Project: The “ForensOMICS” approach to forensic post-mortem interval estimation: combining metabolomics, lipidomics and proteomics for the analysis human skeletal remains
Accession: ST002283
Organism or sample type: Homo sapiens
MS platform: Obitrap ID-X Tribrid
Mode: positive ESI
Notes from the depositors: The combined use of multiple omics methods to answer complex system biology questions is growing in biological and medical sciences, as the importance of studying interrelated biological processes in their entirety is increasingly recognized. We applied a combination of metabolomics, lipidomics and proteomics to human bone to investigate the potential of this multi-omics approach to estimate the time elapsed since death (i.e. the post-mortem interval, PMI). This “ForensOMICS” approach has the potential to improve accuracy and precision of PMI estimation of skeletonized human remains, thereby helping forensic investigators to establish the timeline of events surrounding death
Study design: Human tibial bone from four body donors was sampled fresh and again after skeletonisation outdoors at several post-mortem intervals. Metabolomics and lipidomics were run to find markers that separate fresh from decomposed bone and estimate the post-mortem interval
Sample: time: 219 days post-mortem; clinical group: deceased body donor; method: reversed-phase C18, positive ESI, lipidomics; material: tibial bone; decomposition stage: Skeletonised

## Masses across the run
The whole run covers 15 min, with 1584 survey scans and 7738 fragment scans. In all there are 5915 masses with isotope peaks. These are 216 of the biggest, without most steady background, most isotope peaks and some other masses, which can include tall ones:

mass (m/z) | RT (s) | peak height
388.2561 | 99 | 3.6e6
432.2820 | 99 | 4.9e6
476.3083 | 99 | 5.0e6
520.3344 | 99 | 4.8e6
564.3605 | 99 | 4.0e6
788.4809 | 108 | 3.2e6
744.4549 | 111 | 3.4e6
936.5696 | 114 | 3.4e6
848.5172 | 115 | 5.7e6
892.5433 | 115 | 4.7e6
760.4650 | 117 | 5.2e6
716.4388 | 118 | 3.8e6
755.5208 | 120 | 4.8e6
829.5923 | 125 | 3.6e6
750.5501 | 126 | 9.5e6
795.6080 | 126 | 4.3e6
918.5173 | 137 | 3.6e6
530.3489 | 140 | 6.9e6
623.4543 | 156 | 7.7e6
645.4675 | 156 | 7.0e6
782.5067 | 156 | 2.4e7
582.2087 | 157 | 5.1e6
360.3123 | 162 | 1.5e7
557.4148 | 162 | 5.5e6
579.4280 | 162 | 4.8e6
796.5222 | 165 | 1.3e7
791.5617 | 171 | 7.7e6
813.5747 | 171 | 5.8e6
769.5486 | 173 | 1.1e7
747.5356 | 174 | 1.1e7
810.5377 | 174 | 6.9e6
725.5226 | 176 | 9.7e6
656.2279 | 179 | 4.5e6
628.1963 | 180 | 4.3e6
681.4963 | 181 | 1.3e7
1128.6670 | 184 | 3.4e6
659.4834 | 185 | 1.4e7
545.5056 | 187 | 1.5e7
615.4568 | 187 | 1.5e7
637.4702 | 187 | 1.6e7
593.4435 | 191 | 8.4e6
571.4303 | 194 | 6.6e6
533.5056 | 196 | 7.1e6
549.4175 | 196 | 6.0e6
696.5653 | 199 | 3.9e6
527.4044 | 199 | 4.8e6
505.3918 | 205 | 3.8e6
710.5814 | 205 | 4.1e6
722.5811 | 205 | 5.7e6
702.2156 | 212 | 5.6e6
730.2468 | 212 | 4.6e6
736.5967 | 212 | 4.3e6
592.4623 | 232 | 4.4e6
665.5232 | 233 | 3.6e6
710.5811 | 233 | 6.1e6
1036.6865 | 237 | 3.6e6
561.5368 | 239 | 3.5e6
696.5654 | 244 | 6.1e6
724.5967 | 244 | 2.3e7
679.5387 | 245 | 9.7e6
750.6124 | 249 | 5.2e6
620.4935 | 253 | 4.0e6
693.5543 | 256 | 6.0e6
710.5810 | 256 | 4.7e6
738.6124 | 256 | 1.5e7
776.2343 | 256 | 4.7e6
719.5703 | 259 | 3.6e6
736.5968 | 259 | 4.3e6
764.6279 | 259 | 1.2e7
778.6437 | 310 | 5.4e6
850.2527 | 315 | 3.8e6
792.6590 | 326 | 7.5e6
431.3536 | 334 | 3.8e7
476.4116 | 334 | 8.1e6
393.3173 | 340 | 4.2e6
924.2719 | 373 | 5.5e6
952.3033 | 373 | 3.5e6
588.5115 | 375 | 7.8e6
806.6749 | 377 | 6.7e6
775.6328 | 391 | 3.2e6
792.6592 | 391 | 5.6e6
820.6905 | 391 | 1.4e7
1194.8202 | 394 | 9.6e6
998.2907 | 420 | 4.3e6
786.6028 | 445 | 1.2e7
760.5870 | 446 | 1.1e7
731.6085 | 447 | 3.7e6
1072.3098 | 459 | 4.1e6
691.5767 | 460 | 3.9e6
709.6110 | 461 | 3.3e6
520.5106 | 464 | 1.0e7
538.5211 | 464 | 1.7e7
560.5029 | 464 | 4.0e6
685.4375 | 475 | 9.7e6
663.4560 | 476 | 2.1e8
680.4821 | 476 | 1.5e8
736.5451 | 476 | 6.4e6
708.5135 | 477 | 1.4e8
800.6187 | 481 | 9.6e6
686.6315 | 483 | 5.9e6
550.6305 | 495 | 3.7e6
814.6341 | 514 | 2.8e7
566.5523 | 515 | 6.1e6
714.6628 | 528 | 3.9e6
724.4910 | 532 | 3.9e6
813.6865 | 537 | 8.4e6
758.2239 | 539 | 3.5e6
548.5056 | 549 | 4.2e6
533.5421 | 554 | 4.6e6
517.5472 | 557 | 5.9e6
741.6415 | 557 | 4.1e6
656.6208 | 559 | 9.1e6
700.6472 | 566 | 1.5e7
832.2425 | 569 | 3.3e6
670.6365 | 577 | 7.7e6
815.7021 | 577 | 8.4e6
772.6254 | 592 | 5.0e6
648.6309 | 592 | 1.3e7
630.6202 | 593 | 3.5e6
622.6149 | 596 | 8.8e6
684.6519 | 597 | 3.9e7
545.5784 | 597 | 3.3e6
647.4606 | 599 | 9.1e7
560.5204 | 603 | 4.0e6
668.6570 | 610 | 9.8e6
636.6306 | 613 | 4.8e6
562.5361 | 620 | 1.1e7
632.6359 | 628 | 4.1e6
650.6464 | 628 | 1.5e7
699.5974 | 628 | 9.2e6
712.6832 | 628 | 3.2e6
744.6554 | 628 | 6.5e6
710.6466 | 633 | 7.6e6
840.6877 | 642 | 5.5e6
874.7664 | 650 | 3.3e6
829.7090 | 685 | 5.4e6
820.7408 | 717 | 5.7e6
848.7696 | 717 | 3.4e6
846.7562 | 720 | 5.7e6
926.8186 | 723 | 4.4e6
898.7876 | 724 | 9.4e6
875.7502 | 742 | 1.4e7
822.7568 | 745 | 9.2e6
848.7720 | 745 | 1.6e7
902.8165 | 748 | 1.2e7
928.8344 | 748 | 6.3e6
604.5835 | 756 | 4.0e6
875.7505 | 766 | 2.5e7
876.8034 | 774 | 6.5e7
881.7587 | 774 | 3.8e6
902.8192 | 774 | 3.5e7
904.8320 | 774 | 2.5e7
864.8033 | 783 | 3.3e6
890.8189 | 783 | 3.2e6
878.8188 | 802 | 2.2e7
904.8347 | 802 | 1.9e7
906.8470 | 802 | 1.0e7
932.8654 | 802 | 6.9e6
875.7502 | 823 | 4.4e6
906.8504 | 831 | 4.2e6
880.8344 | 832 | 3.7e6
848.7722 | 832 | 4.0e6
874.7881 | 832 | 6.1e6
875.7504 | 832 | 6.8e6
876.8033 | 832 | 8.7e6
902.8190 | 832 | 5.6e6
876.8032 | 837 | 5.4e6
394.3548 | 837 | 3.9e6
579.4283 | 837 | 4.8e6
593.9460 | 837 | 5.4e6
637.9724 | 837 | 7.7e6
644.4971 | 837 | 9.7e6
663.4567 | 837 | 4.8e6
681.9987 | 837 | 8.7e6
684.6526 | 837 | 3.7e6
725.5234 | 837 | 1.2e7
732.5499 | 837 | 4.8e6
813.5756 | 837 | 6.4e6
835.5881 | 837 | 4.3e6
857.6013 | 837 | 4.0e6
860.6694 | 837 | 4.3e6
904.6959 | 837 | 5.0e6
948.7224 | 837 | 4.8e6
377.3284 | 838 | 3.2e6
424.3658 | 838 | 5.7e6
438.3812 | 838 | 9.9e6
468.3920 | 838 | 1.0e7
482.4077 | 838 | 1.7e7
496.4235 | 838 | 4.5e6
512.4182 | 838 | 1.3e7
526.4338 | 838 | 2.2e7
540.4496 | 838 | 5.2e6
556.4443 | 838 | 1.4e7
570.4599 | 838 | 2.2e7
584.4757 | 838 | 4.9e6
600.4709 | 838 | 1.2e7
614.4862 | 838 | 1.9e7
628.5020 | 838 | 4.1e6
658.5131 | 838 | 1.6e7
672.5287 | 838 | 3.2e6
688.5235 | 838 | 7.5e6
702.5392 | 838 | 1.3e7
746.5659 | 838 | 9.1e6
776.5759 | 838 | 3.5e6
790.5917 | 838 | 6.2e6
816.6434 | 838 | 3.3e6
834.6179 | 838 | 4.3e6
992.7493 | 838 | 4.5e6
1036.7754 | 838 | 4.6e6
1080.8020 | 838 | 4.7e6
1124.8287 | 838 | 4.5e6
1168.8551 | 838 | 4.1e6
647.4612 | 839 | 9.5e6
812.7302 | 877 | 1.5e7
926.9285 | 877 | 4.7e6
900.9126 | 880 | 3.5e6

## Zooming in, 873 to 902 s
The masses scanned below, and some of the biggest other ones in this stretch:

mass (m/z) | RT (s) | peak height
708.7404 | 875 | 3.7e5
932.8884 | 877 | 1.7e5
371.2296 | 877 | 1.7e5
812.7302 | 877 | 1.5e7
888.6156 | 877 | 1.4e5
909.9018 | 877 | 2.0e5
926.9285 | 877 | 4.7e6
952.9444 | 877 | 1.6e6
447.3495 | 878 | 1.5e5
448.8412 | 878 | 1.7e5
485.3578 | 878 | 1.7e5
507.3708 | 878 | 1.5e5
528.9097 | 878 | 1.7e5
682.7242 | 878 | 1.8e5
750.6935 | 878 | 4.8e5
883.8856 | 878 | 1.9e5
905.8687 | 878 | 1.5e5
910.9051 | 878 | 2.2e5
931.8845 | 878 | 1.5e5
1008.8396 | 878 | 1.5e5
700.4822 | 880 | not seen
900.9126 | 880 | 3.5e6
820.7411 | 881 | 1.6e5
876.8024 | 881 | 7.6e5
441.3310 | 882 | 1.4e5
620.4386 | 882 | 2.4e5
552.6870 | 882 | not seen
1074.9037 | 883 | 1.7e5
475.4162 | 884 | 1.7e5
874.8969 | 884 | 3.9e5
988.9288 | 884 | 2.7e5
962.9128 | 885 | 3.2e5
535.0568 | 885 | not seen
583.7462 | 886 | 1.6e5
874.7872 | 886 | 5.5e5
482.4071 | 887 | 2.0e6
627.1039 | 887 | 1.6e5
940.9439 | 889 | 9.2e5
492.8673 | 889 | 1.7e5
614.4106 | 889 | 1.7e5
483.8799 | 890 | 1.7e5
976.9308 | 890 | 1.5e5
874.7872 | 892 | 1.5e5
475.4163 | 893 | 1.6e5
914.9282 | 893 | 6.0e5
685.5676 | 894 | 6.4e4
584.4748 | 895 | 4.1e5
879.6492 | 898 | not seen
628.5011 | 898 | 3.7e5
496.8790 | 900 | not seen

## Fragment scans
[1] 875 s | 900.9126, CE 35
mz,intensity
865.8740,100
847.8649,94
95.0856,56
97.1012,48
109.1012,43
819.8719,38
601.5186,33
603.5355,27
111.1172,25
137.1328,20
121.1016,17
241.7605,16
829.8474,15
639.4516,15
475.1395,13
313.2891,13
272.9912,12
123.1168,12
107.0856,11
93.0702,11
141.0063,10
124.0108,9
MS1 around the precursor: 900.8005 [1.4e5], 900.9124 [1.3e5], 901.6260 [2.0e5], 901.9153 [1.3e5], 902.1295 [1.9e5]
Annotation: Best ion formula, uncertain: C60H118NO3+. (p = 0.70) The spectrum may be mixed.
Peaks: 93.0702 = C7H9+; 95.0856 = C7H11+; 97.1012 = C7H13+; 107.0856 = C8H11+; 109.1012 = C8H13+; 111.1172 = C8H15+; 121.1016 = C9H13+; 123.1168 = C9H15+; 137.1328 = C10H17+; 313.2891 = C23H37+; 819.8719 = C59H111+; 847.8649 = C60H111O+; 865.8740 = C60H113O2+

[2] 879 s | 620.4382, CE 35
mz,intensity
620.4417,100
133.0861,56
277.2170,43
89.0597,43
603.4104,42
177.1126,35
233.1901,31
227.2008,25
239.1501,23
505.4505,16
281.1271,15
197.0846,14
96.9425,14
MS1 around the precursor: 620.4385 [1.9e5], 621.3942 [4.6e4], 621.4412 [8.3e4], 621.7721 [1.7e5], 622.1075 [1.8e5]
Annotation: Losses from the precursor: NH3 to 603.4104. Fragments with one fitting formula: 89.0597 C4H9O2+. Often a marker: 89.0597 (polyethylene glycol unit); isomers are possible.

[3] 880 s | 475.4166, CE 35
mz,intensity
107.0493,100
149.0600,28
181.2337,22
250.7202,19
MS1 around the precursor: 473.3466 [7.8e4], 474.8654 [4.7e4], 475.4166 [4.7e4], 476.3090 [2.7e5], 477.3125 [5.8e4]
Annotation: Tentatively octadecyl 3-(3-tert-butyl-4-hydroxyphenyl)propanoate, CCCCCCCCCCCCCCCCCCOC(=O)CCc1ccc(O)c(C(C)(C)C)c1 or a related isomer (C31H54O3, [M+H]+). A better scan would help confirm this. (p = 0.65).
Peaks: 107.0493 = C7H7O+; 149.0600 = C9H9O2+

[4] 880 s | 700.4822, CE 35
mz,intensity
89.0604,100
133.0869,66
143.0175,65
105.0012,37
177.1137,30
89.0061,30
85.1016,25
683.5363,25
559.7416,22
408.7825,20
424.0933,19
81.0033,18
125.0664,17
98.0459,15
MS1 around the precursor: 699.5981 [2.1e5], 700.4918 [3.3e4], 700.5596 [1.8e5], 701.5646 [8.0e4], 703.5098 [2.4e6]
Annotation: Fragments with one fitting formula: 89.0604 C4H9O2+, 85.1016 C6H13+. Often a marker: 89.0604 (polyethylene glycol unit); isomers are possible.

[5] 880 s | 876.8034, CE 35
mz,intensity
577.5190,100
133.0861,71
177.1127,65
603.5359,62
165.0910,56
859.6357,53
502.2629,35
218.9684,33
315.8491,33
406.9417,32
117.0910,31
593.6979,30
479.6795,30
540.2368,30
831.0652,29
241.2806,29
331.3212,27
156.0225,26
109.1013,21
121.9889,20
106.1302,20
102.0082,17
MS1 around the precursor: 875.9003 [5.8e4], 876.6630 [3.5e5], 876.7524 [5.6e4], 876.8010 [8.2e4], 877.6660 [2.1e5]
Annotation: Best ion formula, uncertain: C55H106NO6+. The spectrum may be mixed.

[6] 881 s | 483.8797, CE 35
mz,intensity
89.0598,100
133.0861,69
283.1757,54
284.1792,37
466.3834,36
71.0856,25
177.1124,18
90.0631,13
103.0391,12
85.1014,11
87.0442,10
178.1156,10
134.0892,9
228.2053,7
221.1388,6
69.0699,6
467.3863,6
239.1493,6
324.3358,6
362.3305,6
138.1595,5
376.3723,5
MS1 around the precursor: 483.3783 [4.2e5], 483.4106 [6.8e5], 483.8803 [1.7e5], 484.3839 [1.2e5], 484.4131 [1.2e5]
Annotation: Fragments with one fitting formula: 103.0391 C4H7O3+, 89.0598 C4H9O2+, 87.0442 C4H7O2+, 85.1014 C6H13+, 71.0856 C5H11+, 69.0699 C5H9+. Often a marker: 89.0598 (polyethylene glycol unit); isomers are possible. The spectrum may be mixed.

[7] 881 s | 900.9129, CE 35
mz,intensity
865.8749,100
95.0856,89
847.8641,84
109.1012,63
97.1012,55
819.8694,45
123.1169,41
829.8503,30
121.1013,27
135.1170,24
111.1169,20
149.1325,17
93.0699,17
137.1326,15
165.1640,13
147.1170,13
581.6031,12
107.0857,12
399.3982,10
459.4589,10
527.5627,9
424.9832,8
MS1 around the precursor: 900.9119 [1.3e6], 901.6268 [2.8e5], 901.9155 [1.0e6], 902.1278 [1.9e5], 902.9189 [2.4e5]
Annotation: Best ion formula, uncertain: C60H118NO3+. (p = 0.70).
Peaks: 93.0699 = C7H9+; 95.0856 = C7H11+; 97.1012 = C7H13+; 107.0857 = C8H11+; 109.1012 = C8H13+; 111.1169 = C8H15+; 121.1013 = C9H13+; 123.1169 = C9H15+; 135.1170 = C10H15+; 137.1326 = C10H17+; 147.1170 = C11H15+; 149.1325 = C11H17+; 165.1640 = C12H21+; 399.3982 = C29H51+; 819.8694 = C59H111+; 829.8503 = C60H109+; 847.8641 = C60H111O+; 865.8749 = C60H113O2+

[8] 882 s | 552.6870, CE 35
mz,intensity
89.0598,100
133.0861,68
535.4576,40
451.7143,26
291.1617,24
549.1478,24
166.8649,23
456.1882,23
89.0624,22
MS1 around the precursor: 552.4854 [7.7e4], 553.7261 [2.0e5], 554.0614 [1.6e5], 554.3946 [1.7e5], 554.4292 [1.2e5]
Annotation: Fragments with one fitting formula: 89.0598 C4H9O2+. Often a marker: 89.0598 (polyethylene glycol unit); isomers are possible.

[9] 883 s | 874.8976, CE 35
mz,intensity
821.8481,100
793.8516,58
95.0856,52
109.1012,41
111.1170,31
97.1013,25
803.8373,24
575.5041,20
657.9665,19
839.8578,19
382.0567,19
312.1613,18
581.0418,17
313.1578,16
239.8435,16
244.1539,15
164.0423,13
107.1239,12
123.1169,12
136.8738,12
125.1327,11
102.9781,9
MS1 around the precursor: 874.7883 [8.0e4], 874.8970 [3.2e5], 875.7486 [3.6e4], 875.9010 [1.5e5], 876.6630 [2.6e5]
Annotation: Losses from the precursor: H2O + NH3 to 839.8578. Fragments with one fitting formula: 125.1327 C9H17+, 123.1169 C9H15+, 111.1170 C8H15+, 109.1012 C8H13+, 97.1013 C7H13+, 95.0856 C7H11+.

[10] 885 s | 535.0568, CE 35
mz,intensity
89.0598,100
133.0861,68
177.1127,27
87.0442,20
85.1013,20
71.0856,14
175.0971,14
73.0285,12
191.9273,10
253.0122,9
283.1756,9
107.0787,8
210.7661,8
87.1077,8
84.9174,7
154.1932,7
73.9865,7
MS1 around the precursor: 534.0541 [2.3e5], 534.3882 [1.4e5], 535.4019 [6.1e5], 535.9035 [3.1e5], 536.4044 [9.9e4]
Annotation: Fragments with one fitting formula: 89.0598 C4H9O2+, 87.0442 C4H7O2+, 85.1013 C6H13+, 73.0285 C3H5O2+, 71.0856 C5H11+. Often a marker: 89.0598 (polyethylene glycol unit); isomers are possible.

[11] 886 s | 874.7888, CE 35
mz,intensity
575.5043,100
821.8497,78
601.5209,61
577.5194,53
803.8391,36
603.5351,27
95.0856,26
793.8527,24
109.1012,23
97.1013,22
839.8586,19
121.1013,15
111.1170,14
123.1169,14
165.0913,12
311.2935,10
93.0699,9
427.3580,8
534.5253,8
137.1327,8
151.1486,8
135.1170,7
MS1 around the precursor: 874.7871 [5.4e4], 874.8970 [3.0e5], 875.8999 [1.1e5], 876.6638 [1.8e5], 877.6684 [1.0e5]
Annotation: C55H104NO6+; most likely C55H100O6 as [M+NH4]+. No structure assigned. (p = 0.98).
Peaks: 93.0699 = C7H9+; 95.0856 = C7H11+; 97.1013 = C7H13+; 109.1012 = C8H13+; 111.1170 = C8H15+; 121.1013 = C9H13+; 123.1169 = C9H15+; 135.1170 = C10H15+; 137.1327 = C10H17+; 151.1486 = C11H19+; 165.0913 = C10H13O2+; 427.3580 = C29H47O2+; 534.5253 = C35H68NO2+; 575.5043 = C37H67O4+; 577.5194 = C37H69O4+; 601.5209 = C39H69O4+; 603.5351 = C39H71O4+

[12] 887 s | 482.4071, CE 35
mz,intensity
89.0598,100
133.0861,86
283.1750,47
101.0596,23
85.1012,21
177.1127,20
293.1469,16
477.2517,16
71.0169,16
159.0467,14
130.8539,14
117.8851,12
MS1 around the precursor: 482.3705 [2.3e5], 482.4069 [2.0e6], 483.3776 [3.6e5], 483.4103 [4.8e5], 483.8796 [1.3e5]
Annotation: C25H56NO7+; most likely C25H52O7 as [M+NH4]+. No structure assigned. (p = 0.95).
Chance of each structure for C25H52O7 [M+NH4]+: CCCCCCCCCCCCCOCCOCCOCCOCCOCCOCCO, p=0.50; other, p=0.50
Peaks: 85.1012 = C6H13+; 101.0596 = C5H9O2+; 283.1750 = C12H27O7+

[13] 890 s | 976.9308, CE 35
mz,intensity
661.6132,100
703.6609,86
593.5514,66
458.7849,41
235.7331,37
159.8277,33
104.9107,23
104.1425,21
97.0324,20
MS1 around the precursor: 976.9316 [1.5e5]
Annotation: Lipid: TG 59:1 (C62H118O6, [M+NH4]+). Sum composition; the individual chains are not resolved.
Peaks: 593.5514 = C38H73O4+; 661.6132 = C43H81O4+; 703.6609 = C46H87O4+

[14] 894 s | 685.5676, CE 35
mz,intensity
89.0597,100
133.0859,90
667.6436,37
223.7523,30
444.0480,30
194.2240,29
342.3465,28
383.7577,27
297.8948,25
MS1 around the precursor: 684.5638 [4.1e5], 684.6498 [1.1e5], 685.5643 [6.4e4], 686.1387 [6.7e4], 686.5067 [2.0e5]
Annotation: Best ion formula, uncertain: C36H78NO10+. The selected precursor is its M+1 isotope peak. The spectrum may be mixed.

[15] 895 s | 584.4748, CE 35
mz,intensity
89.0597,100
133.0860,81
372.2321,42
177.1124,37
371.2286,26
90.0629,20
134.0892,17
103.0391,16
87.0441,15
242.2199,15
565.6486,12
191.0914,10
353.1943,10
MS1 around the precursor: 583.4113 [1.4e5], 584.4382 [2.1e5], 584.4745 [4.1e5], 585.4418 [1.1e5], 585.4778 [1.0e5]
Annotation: Tentatively CCCCCCCCCCCCCCOCCOCCOCCOCCOCCOCCOCCOCCO or a related isomer (C30H62O9, [M+NH4]+). (p = 0.52).
Chance of each structure for C30H62O9 [M+NH4]+: CCCCCCCCCCCCCCOCCOCCOCCOCCOCCOCCOCCOCCO, p=0.34; other, p=0.66
Peaks: 87.0441 = C4H7O2+; 89.0597 = C4H9O2+; 103.0391 = C4H7O3+; 177.1124 = C8H17O4+; 191.0914 = C8H15O5+; 371.2286 = C16H35O9+

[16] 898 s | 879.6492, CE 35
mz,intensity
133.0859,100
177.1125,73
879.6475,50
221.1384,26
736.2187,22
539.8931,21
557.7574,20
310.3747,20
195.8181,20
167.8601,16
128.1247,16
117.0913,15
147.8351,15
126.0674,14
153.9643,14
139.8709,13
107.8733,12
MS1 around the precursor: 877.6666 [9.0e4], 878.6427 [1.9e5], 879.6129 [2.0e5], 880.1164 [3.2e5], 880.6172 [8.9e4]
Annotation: Fragments with one fitting formula: 117.0913 C6H13O2+.

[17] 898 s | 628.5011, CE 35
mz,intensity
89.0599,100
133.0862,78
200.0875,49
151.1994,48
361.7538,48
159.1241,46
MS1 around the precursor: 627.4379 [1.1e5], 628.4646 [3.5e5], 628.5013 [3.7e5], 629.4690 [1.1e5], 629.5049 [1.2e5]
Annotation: C32H70NO10+; most likely C32H66O10 as [M+NH4]+. No structure assigned.

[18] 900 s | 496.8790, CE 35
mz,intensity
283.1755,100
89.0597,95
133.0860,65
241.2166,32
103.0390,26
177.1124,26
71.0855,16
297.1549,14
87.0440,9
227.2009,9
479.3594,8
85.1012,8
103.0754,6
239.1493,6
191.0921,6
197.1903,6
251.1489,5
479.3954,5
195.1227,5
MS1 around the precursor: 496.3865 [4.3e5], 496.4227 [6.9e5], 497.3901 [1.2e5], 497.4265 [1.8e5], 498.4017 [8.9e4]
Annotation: Fragments with one fitting formula: 103.0754 C5H11O2+, 103.0390 C4H7O3+, 89.0597 C4H9O2+, 87.0440 C4H7O2+, 85.1012 C6H13+, 71.0855 C5H11+. Often a marker: 89.0597 (polyethylene glycol unit); isomers are possible.

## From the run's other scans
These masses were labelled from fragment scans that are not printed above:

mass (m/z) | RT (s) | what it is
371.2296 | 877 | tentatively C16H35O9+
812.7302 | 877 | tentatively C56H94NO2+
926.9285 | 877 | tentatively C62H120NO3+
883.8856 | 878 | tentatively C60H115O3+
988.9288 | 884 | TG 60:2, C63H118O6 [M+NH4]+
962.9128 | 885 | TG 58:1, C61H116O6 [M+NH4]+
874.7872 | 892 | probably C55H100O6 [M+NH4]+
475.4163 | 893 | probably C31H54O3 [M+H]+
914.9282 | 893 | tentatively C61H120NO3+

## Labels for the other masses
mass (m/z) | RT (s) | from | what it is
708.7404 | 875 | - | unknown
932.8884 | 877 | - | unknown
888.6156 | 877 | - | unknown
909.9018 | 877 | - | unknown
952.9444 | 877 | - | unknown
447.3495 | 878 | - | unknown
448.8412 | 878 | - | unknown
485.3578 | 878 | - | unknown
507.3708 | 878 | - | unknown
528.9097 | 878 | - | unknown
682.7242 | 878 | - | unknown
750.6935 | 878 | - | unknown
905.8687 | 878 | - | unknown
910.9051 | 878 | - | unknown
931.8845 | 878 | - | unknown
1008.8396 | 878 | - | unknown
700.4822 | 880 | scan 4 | unknown
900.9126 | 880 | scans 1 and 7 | tentatively C60H118NO3+ (the spectrum may be mixed)
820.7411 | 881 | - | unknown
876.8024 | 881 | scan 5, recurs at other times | tentatively C55H106NO6+ (the spectrum may be mixed) (perhaps background, or a peak's tail)
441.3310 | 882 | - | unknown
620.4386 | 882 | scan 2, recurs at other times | unknown (perhaps background, or a peak's tail)
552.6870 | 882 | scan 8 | unknown
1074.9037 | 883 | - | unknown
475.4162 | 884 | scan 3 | tentatively octadecyl 3-(3-tert-butyl-4-hydroxyphenyl)propanoate or an isomer, C31H54O3 [M+H]+, usually a lab contaminant
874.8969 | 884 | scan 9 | unknown
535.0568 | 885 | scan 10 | unknown
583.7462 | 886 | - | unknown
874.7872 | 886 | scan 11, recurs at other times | probably C55H100O6 [M+NH4]+ (perhaps background, or a peak's tail)
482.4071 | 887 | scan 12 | probably C25H52O7 [M+NH4]+
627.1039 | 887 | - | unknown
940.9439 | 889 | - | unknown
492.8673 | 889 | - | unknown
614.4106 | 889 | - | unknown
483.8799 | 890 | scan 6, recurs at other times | unknown (perhaps background, or a peak's tail)
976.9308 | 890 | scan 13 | TG 59:1, C62H118O6 [M+NH4]+
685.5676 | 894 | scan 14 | perhaps an isotope peak of C36H78NO10+
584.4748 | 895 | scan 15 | tentatively CCCCCCCCCCCCCCOCCOCCOCCOCCOCCOCCOCCOCCO or an isomer, C30H62O9 [M+NH4]+, usually a lab contaminant
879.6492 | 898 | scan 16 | unknown
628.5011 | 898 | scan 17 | probably C32H66O10 [M+NH4]+
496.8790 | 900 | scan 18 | unknown